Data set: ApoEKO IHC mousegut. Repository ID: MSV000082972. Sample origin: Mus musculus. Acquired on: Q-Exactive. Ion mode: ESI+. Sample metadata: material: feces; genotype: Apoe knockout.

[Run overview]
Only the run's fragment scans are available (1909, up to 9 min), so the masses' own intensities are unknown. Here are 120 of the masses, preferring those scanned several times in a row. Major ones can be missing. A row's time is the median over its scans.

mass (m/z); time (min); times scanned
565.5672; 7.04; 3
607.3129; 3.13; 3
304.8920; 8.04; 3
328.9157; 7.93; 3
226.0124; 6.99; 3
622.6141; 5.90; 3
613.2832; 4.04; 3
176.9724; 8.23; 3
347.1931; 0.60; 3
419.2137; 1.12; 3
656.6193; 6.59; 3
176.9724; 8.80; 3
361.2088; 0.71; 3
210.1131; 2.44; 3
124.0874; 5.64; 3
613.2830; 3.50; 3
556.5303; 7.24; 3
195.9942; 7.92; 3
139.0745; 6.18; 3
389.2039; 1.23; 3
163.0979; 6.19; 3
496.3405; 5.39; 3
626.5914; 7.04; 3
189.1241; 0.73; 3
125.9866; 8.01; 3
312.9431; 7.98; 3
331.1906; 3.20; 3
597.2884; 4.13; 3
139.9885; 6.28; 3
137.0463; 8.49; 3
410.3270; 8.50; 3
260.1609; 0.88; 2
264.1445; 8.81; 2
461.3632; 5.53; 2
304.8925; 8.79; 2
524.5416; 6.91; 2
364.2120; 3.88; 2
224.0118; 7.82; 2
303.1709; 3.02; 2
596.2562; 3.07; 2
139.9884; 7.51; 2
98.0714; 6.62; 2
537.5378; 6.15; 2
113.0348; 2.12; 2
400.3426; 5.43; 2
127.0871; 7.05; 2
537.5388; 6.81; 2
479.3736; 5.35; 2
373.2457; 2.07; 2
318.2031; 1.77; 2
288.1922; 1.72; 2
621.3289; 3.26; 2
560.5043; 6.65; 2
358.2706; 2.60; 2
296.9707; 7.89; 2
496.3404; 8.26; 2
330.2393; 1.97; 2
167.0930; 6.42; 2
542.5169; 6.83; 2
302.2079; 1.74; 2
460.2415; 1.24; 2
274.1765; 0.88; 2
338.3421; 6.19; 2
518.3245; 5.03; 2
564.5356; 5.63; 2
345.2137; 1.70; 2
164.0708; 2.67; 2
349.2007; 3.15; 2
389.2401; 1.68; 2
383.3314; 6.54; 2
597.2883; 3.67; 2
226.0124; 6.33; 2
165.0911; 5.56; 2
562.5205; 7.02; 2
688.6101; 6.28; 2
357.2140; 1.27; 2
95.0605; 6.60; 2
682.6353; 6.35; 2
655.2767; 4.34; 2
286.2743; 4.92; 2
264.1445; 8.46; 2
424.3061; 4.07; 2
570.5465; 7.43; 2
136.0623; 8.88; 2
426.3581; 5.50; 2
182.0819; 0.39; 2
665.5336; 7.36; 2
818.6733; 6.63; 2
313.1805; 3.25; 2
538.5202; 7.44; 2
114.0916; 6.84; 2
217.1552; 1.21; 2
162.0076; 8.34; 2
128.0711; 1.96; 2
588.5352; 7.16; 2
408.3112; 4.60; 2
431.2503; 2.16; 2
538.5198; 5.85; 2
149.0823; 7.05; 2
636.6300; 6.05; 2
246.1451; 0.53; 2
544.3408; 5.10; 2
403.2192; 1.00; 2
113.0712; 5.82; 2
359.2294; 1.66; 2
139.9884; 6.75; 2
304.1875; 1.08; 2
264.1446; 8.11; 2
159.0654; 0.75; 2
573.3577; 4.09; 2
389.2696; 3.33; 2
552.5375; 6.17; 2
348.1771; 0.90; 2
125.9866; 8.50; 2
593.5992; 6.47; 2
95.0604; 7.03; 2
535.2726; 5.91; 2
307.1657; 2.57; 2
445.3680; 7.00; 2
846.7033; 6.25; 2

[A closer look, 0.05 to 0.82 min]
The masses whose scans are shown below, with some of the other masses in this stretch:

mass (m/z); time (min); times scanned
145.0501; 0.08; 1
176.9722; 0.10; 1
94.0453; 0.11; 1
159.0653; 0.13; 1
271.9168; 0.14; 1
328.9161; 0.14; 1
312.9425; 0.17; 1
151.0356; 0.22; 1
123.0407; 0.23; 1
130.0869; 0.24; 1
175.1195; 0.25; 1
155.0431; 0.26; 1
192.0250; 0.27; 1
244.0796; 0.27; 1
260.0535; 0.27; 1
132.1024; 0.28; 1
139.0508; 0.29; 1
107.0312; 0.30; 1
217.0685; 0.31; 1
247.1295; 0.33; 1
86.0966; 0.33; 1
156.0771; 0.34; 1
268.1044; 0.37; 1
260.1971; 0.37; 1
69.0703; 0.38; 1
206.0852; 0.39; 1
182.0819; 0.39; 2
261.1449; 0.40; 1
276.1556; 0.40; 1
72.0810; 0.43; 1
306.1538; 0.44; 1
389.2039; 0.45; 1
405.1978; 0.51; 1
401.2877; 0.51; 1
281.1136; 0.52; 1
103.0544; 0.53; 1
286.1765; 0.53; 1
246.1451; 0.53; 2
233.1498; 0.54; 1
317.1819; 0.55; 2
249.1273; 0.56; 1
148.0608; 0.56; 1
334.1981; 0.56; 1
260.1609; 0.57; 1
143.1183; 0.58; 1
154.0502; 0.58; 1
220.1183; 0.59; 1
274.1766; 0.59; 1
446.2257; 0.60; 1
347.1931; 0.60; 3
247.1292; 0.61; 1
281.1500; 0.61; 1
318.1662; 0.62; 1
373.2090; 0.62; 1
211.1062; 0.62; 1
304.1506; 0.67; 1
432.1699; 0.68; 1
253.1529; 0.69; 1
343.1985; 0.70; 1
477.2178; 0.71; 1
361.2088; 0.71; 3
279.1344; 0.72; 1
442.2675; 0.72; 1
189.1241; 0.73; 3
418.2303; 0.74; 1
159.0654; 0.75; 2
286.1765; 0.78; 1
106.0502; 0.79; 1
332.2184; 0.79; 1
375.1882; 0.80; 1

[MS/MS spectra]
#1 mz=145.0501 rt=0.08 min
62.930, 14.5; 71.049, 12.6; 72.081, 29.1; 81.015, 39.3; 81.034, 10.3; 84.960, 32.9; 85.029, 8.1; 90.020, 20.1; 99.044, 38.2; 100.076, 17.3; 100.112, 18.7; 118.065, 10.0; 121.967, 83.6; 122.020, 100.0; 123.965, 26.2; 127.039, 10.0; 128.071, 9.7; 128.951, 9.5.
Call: The ion is C6H9O4+. Much of the strong signal is not assigned to this ion.

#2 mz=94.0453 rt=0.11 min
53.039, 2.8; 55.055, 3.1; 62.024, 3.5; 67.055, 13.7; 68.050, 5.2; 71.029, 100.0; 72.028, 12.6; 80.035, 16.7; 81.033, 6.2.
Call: No confident match or formula.

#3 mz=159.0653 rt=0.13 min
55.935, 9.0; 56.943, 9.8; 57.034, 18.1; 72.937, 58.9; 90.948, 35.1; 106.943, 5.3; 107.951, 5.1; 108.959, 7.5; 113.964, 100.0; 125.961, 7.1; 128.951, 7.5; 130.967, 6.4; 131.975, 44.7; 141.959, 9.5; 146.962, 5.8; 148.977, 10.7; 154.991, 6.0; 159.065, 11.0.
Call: Best ion formula, uncertain: C7H11O4+. May be an in-source fragment. Much of the strong signal is not assigned to this ion.

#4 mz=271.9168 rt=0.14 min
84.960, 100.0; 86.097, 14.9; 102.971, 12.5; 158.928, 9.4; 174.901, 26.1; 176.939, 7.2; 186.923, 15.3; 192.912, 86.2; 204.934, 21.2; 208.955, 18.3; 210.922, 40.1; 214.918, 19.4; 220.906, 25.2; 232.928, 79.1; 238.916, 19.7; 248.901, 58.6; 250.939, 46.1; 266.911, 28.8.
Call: Reads as inorganic or metal-containing ion. Confidence 0.80.

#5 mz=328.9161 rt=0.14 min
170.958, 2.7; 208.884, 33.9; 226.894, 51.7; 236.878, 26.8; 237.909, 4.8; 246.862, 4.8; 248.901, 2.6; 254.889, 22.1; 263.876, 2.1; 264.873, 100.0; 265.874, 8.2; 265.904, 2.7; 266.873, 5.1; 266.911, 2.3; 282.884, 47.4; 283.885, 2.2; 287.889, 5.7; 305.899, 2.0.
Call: Reads as inorganic or metal-containing ion. Confidence 0.80.

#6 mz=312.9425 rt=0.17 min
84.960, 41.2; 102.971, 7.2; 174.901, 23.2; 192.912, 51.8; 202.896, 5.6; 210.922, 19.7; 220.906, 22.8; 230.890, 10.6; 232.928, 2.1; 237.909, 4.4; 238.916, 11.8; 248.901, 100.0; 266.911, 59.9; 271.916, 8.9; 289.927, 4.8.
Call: Reads as inorganic or metal-containing ion. Confidence 0.80.

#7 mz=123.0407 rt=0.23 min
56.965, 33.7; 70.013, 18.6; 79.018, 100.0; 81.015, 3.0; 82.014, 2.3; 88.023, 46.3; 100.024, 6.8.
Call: Likely magnesium adduct ion: MgC4H7N2O+. A better scan would help confirm this. Confidence 0.73.

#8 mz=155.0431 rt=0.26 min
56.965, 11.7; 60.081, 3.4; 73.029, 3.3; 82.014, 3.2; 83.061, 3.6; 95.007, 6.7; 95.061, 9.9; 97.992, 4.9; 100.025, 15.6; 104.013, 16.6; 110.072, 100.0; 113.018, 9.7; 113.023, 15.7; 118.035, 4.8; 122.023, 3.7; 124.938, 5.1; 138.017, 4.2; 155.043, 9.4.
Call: Best ion formula, uncertain: C4H8N2NaO3+. The call may need more than this one scan. Much of the strong signal is not assigned to this ion.

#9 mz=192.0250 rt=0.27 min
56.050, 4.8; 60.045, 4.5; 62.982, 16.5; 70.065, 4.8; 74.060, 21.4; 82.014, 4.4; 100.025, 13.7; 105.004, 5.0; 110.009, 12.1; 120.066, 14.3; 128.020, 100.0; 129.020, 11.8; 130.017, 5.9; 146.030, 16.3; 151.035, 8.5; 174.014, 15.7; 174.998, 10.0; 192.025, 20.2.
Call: Precursor loses NH3 to 174.998, H2O to 174.014, C5H7NO3 to 62.982.

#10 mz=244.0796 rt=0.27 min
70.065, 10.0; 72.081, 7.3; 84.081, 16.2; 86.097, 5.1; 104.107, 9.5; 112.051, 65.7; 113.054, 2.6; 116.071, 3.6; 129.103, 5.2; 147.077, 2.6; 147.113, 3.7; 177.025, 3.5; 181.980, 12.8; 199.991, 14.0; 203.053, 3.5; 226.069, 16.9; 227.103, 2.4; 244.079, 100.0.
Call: Likely formula C8H15NO6 ([M+Na]+, ion C8H15NNaO6+).

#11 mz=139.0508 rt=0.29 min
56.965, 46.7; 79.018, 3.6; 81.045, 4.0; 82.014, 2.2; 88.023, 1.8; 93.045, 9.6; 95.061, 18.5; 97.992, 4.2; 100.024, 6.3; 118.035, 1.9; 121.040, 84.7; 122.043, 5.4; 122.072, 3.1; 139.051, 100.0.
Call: [M+H]+ of C6H6N2O2, probably Urocanic acid, O=C(O)C=Cc1cnc[nH]1. Confidence 0.88.
Assigned peaks: 79.018: C5H3O+ (CH4N2O lost) | 81.045: C4H5N2+ (C2H2O2 lost) | 93.045: C5H5N2+ (CH2O2 lost) | 95.061: C5H7N2+ (CO2 lost) | 121.040: C6H5N2O+ (H2O lost) | 139.051: precursor
Possible structures for C6H6N2O2 [M+H]+ (probability): Urocanic acid, O=C(O)C=Cc1cnc[nH]1 (88%) | 2-(1H-pyrimidin-6-ylidene)acetic acid, O=C(O)C=C1C=CN=CN1 (4%) | none of these (8%)

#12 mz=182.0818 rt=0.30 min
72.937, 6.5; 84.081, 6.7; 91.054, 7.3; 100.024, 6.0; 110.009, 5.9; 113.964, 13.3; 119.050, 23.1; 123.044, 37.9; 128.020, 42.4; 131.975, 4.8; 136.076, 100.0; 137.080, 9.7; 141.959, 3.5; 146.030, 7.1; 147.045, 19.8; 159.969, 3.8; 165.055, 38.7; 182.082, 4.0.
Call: [M+H]+ of C9H11NO3, probably Tyrosine, NC(Cc1ccc(O)cc1)C(=O)O. Confidence 0.88.
Assigned peaks: 84.081: C5H10N+ (C4H2O3 lost) | 91.054: C7H7+ benzyl/tropylium | 119.050: C8H7O+ (CH5NO2 lost) | 123.044: C7H7O2+ (C2H5NO lost) | 136.076: C8H10NO+ tyrosine immonium | 147.045: C9H7O2+ (H2O + NH3 lost) | 165.055: C9H9O3+ (NH3 lost) | 182.082: precursor
Possible structures for C9H11NO3 [M+H]+ (probability): Tyrosine, NC(Cc1ccc(O)cc1)C(=O)O (88%) | none of these (12%)

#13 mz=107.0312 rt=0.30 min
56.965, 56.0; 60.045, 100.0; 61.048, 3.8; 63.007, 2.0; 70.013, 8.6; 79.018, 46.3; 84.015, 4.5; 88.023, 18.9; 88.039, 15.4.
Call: Unassigned.

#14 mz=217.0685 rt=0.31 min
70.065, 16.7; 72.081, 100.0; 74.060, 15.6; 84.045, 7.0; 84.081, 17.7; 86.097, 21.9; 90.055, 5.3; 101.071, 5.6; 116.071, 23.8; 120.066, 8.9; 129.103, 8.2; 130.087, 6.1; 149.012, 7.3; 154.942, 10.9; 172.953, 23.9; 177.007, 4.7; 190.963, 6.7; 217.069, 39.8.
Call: By mass alone: 101.071 C4H9N2O+, 84.045 C4H6NO+, 74.060 C3H8NO+, 70.065 C4H8N+. Commonly read as 70.065 (proline immonium), though other structures fit.

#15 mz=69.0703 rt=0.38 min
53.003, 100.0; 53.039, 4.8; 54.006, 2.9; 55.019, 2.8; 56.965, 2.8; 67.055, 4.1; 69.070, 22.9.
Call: Best ion formula, uncertain: C5H9+.

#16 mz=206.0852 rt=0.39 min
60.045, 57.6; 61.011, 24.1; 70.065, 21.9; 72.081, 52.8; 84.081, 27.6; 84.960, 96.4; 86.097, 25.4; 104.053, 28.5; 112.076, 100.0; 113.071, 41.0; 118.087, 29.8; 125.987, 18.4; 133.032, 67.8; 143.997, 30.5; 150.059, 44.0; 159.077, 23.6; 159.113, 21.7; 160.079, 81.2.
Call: [M+H]+ of C8H15NO3S; best candidate, uncertain: N-propanoyl-methionine, CCC(=O)NC(CCSC)C(=O)O. Confidence 0.51.
Assigned peaks: 60.045: C2H6NO+ | 61.011: C2H5S+ | 70.065: C4H8N+ | 72.081: C4H10N+ | 84.081: C5H10N+ | 86.097: C5H12N+ | 104.053: C4H10NS+ | 112.076: C6H10NO+ (C2H6O2S lost) | 118.087: C5H12NO2+ (C3H4OS lost) | 133.032: C5H9O2S+ (C3H7NO lost) | 150.059: C5H12NO2S+ (C3H4O lost) | 160.079: C7H14NOS+ (CH2O2 lost)
Possible structures for C8H15NO3S [M+H]+ (probability): N-propanoyl-methionine, CCC(=O)NC(CCSC)C(=O)O (51%) | none of these (49%)

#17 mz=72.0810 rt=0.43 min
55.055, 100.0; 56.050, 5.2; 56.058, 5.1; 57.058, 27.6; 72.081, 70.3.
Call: The ion is C4H10N+. Confidence 1.00.
Assigned peaks: 55.055: C4H7+ (NH3 lost) | 56.050: C3H6N+ (CH4 lost) | 72.081: precursor

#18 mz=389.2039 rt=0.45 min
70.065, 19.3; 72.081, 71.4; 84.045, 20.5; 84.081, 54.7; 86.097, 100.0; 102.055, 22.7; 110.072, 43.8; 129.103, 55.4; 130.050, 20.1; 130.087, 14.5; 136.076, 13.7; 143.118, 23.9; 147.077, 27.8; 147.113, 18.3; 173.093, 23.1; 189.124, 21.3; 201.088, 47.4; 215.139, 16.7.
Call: Ranked ion formulas (unconfirmed): C16H29N4O7+, score 0.51. The first would be C16H28N4O7 as [M+H]+. If C16H29N4O7+: fragment formulas: 215.139 C10H19N2O3+, 201.088 C8H13N2O4+, 189.124 C8H17N2O3+, 173.093 C7H13N2O3+, 147.113 C6H15N2O2+, 147.077 C5H11N2O3+, 143.118 C7H15N2O+, 136.076 C8H10NO+, 130.087 C6H12NO2+, 130.050 C5H8NO3+, 129.103 C6H13N2O+, 110.072 C5H8N3+, 102.055 C4H8NO2+, 86.097 C5H12N+, 84.081 C5H10N+, 84.045 C4H6NO+, 72.081 C4H10N+, 70.065 C4H8N+.

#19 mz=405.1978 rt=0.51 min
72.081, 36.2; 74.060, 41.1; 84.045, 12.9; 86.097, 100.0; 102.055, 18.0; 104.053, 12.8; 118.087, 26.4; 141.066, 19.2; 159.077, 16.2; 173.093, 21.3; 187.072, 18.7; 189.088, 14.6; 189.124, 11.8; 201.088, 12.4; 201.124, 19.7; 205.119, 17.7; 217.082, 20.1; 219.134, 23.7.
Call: Likely formula C16H28N4O8 ([M+H]+, ion C16H29N4O8+). Confidence 0.89.
Assigned peaks: 72.081: C4H10N+ | 74.060: C3H8NO+ | 84.045: C4H6NO+ | 86.097: C5H12N+ | 102.055: C4H8NO2+ | 118.087: C5H12NO2+ | 141.066: C6H9N2O2+ | 159.077: C6H11N2O3+ | 173.093: C7H13N2O3+ | 187.072: C7H11N2O4+ | 189.088: C7H13N2O4+ | 189.124: C8H17N2O3+ | 201.088: C8H13N2O4+ | 201.124: C9H17N2O3+ | 205.119: C8H17N2O4+ | 217.082: C8H13N2O5+ | 219.134: C9H19N2O4+

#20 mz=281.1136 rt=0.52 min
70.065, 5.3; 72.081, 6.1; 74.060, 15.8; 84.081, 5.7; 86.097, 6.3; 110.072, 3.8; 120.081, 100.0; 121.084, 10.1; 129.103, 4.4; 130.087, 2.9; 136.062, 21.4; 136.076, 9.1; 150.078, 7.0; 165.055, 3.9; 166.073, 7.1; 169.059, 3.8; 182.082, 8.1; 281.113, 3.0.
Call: Likely H-phe-asp-oh, NC(Cc1ccccc1)C(=O)NC(CC(=O)O)C(=O)O or a close isomer (C13H16N2O5, [M+H]+). Confidence 0.70.
Assigned peaks: 70.065: C4H8N+ | 72.081: C4H10N+ | 74.060: C3H8NO+ | 84.081: C5H10N+ | 86.097: C5H12N+ | 120.081: C8H10N+ | 129.103: C6H13N2O+ | 136.076: C8H10NO+ | 182.082: C9H12NO3+ (C4H5NO2 lost) | 281.113: precursor

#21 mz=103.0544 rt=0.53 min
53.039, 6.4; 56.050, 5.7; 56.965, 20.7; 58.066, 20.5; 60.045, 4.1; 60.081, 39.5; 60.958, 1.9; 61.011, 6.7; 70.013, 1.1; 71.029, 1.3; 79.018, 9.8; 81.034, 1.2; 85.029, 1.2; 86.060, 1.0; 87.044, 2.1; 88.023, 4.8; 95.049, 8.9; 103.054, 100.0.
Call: Best ion formula, uncertain: C8H7+. The call may need more than this one scan.

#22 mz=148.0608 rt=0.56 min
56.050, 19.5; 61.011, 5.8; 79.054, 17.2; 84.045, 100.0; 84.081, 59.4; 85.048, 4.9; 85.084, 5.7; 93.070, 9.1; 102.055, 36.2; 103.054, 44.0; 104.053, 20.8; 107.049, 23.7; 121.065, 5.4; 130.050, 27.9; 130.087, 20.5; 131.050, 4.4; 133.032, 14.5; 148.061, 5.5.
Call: [M+H]+ of C5H9NO4: glutamic acid, NC(CCC(=O)O)C(=O)O.

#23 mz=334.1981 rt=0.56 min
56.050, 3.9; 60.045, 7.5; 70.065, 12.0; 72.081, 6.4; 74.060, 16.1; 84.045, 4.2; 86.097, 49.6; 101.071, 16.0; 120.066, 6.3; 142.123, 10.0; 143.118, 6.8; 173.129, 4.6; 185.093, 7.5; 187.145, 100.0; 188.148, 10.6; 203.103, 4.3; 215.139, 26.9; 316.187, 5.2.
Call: [M+H]+ of C14H27N3O6; a weak lead is Leu-Thr-Thr, CC(C)CC(N)C(=O)NC(C(=O)NC(C(=O)O)C(C)O)C(C)O or something close to it. Confidence 0.51.
Assigned peaks: 60.045: C2H6NO+ | 70.065: C4H8N+ | 72.081: C4H10N+ | 74.060: C3H8NO+ | 84.045: C4H6NO+ | 86.097: C5H12N+ | 101.071: C4H9N2O+ | 120.066: C4H10NO3+ | 142.123: C8H16NO+ | 143.118: C7H15N2O+ | 173.129: C8H17N2O2+ | 185.093: C8H13N2O3+ | 187.145: C9H19N2O2+ | 203.103: C8H15N2O4+ | 215.139: C10H19N2O3+ | 316.187: C14H26N3O5+ (H2O lost)
Possible structures for C14H27N3O6 [M+H]+ (probability): Leu-Thr-Thr, CC(C)CC(N)C(=O)NC(C(=O)NC(C(=O)O)C(C)O)C(C)O (28%) | Ile-Thr-Thr, CCC(C)C(N)C(=O)NC(C(=O)NC(C(=O)O)C(C)O)C(C)O (8%) | none of these (64%)

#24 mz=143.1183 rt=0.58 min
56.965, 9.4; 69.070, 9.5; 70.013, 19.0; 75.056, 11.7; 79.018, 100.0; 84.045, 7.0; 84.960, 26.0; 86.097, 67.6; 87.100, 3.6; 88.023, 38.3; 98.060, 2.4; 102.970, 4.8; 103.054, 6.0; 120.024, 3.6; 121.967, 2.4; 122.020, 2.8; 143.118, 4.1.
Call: The ion is C7H15N2O+. May be an in-source fragment. Much of the strong signal is not assigned to this ion.

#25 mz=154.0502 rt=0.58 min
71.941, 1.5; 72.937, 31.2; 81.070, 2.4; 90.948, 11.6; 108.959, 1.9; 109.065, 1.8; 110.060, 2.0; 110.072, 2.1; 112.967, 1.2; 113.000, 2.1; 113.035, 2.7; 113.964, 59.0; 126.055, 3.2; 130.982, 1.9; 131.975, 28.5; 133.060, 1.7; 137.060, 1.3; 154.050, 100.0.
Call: Reads as inorganic or metal-containing ion. Confidence 0.80.

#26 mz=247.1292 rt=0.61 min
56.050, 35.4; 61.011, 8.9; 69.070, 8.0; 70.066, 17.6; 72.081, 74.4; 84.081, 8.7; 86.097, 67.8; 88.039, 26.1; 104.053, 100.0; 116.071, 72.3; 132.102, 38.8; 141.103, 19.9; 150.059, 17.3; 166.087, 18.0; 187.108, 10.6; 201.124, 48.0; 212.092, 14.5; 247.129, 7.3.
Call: The ion is C10H19N2O5+. Confidence 1.00.
Assigned peaks: 56.050: C3H6N+ | 69.070: C5H9+ | 70.066: C4H8N+ | 72.081: C4H10N+ | 84.081: C5H10N+ | 86.097: C5H12N+ | 88.039: C3H6NO2+ | 116.071: C5H10NO2+ | 132.102: C6H14NO2+ | 141.103: C7H13N2O+ | 166.087: C9H12NO2+ | 187.108: C8H15N2O3+ (C2H4O2 lost) | 201.124: C9H17N2O3+ (CH2O2 lost) | 212.092: C10H14NO4+ (H2O + NH3 lost) | 247.129: precursor

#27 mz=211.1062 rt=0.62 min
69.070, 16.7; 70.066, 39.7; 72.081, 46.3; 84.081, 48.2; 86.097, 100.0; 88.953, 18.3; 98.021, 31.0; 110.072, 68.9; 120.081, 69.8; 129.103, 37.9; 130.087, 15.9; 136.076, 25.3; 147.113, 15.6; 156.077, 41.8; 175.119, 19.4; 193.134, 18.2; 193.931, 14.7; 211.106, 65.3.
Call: Best ion formula, uncertain: C8H16N2NaO3+. The call may need more than this one scan. Confidence 0.64.
Assigned peaks: 69.070: C5H9+ | 70.066: C4H8N+ | 72.081: C4H10N+ | 84.081: C5H10N+ | 86.097: C5H12N+ | 98.021: C2H5NNaO2+ | 120.081: C8H10N+ | 129.103: C6H13N2O+ (C2H3NaO2 lost) | 130.087: C6H12NO2+ (C2H4NNaO lost) | 136.076: C8H10NO+ | 147.113: C6H15N2O2+ (C2HNaO lost) | 211.106: precursor

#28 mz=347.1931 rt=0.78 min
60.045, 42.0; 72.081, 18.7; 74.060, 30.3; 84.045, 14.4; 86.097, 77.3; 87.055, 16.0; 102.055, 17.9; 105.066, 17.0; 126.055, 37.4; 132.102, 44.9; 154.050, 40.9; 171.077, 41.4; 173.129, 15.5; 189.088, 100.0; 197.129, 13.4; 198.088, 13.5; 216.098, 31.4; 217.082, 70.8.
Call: Likely formula C14H26N4O6 ([M+H]+, ion C14H27N4O6+). Confidence 0.84.
Assigned peaks: 60.045: C2H6NO+ | 72.081: C4H10N+ | 74.060: C3H8NO+ | 84.045: C4H6NO+ | 86.097: C5H12N+ | 87.055: C3H7N2O+ | 102.055: C4H8NO2+ | 105.066: C3H9N2O2+ | 126.055: C6H8NO2+ | 132.102: C6H14NO2+ | 154.050: C7H8NO3+ | 171.077: C7H11N2O3+ | 173.129: C8H17N2O2+ | 189.088: C7H13N2O4+ | 197.129: C10H17N2O2+ | 198.088: C8H12N3O3+ | 216.098: C8H14N3O4+ | 217.082: C8H13N2O5+

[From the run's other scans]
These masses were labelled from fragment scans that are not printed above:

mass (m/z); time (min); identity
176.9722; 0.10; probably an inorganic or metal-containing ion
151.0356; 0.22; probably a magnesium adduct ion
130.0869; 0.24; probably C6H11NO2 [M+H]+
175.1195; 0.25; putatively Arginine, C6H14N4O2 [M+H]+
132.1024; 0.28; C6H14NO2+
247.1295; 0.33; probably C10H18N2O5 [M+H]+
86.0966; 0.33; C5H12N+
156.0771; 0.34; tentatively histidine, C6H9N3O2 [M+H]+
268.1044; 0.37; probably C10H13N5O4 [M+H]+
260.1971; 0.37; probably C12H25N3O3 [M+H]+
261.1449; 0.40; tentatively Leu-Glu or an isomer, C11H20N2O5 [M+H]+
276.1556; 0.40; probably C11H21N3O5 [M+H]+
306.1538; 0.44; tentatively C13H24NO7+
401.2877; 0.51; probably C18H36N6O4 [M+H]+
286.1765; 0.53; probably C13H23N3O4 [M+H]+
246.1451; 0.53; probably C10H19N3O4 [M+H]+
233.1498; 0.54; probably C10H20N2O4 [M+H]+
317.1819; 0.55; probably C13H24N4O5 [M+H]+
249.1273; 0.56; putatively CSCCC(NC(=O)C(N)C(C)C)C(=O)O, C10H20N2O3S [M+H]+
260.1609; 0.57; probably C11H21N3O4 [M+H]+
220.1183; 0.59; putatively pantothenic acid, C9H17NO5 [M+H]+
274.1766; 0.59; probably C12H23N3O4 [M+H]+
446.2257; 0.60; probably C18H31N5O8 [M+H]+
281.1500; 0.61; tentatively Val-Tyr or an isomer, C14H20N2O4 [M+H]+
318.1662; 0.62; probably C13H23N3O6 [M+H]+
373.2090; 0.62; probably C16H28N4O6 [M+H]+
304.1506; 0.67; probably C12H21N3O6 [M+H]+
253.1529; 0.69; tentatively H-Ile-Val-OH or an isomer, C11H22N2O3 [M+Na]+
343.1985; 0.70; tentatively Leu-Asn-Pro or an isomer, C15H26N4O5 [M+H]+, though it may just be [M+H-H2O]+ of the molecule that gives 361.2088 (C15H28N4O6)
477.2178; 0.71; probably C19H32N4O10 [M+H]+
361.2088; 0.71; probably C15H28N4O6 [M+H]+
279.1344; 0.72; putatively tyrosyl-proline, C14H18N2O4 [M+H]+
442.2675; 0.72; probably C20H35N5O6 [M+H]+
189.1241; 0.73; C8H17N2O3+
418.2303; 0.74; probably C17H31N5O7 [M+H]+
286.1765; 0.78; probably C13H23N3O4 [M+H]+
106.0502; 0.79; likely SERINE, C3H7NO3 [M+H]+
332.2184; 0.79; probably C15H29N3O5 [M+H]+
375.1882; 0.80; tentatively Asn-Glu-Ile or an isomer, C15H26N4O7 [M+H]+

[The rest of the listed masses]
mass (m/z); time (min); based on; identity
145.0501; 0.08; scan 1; probably C6H9O4+ (the spectrum may be mixed)
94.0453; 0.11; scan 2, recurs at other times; no label (perhaps background, or a peak's tail)
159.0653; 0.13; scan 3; tentatively C7H11O4+ (the spectrum may be mixed)
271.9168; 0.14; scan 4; probably an inorganic or metal-containing ion
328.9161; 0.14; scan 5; probably an inorganic or metal-containing ion
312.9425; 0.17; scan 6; probably an inorganic or metal-containing ion
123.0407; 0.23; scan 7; probably a magnesium adduct ion
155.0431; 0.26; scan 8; tentatively C4H8N2NaO3+ (the spectrum may be mixed)
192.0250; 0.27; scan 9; no label
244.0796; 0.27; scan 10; probably C8H15NO6 [M+Na]+
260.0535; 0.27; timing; probably [M+K]+ of the molecule that gives 244.0796 (C8H15NO6)
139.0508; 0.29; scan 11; likely Urocanic acid, C6H6N2O2 [M+H]+
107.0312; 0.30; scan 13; no label
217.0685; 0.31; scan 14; no label
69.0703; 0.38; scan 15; tentatively C5H9+
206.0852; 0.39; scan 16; tentatively N-propanoyl-methionine, C8H15NO3S [M+H]+
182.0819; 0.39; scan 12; likely Tyrosine, C9H11NO3 [M+H]+
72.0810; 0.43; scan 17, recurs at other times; C4H10N+ (perhaps background, or a peak's tail)
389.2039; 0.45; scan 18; no label
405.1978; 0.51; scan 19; probably C16H28N4O8 [M+H]+
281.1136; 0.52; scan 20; likely H-phe-asp-oh or an isomer, C13H16N2O5 [M+H]+
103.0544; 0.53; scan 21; tentatively C8H7+
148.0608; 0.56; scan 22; likely glutamic acid, C5H9NO4 [M+H]+
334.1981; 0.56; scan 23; tentatively Leu-Thr-Thr or an isomer, C14H27N3O6 [M+H]+
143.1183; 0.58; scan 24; probably C7H15N2O+ (the spectrum may be mixed)
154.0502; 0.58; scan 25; probably an inorganic or metal-containing ion
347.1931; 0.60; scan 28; probably C14H26N4O6 [M+H]+
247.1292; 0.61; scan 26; C10H19N2O5+
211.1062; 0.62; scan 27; tentatively C8H16N2NaO3+
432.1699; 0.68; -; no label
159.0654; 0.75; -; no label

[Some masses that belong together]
- At 0.27 min, 2 masses probably come from one molecule, C8H15NO6: 244.0796 [M+Na]+ and 260.0535 [M+K]+.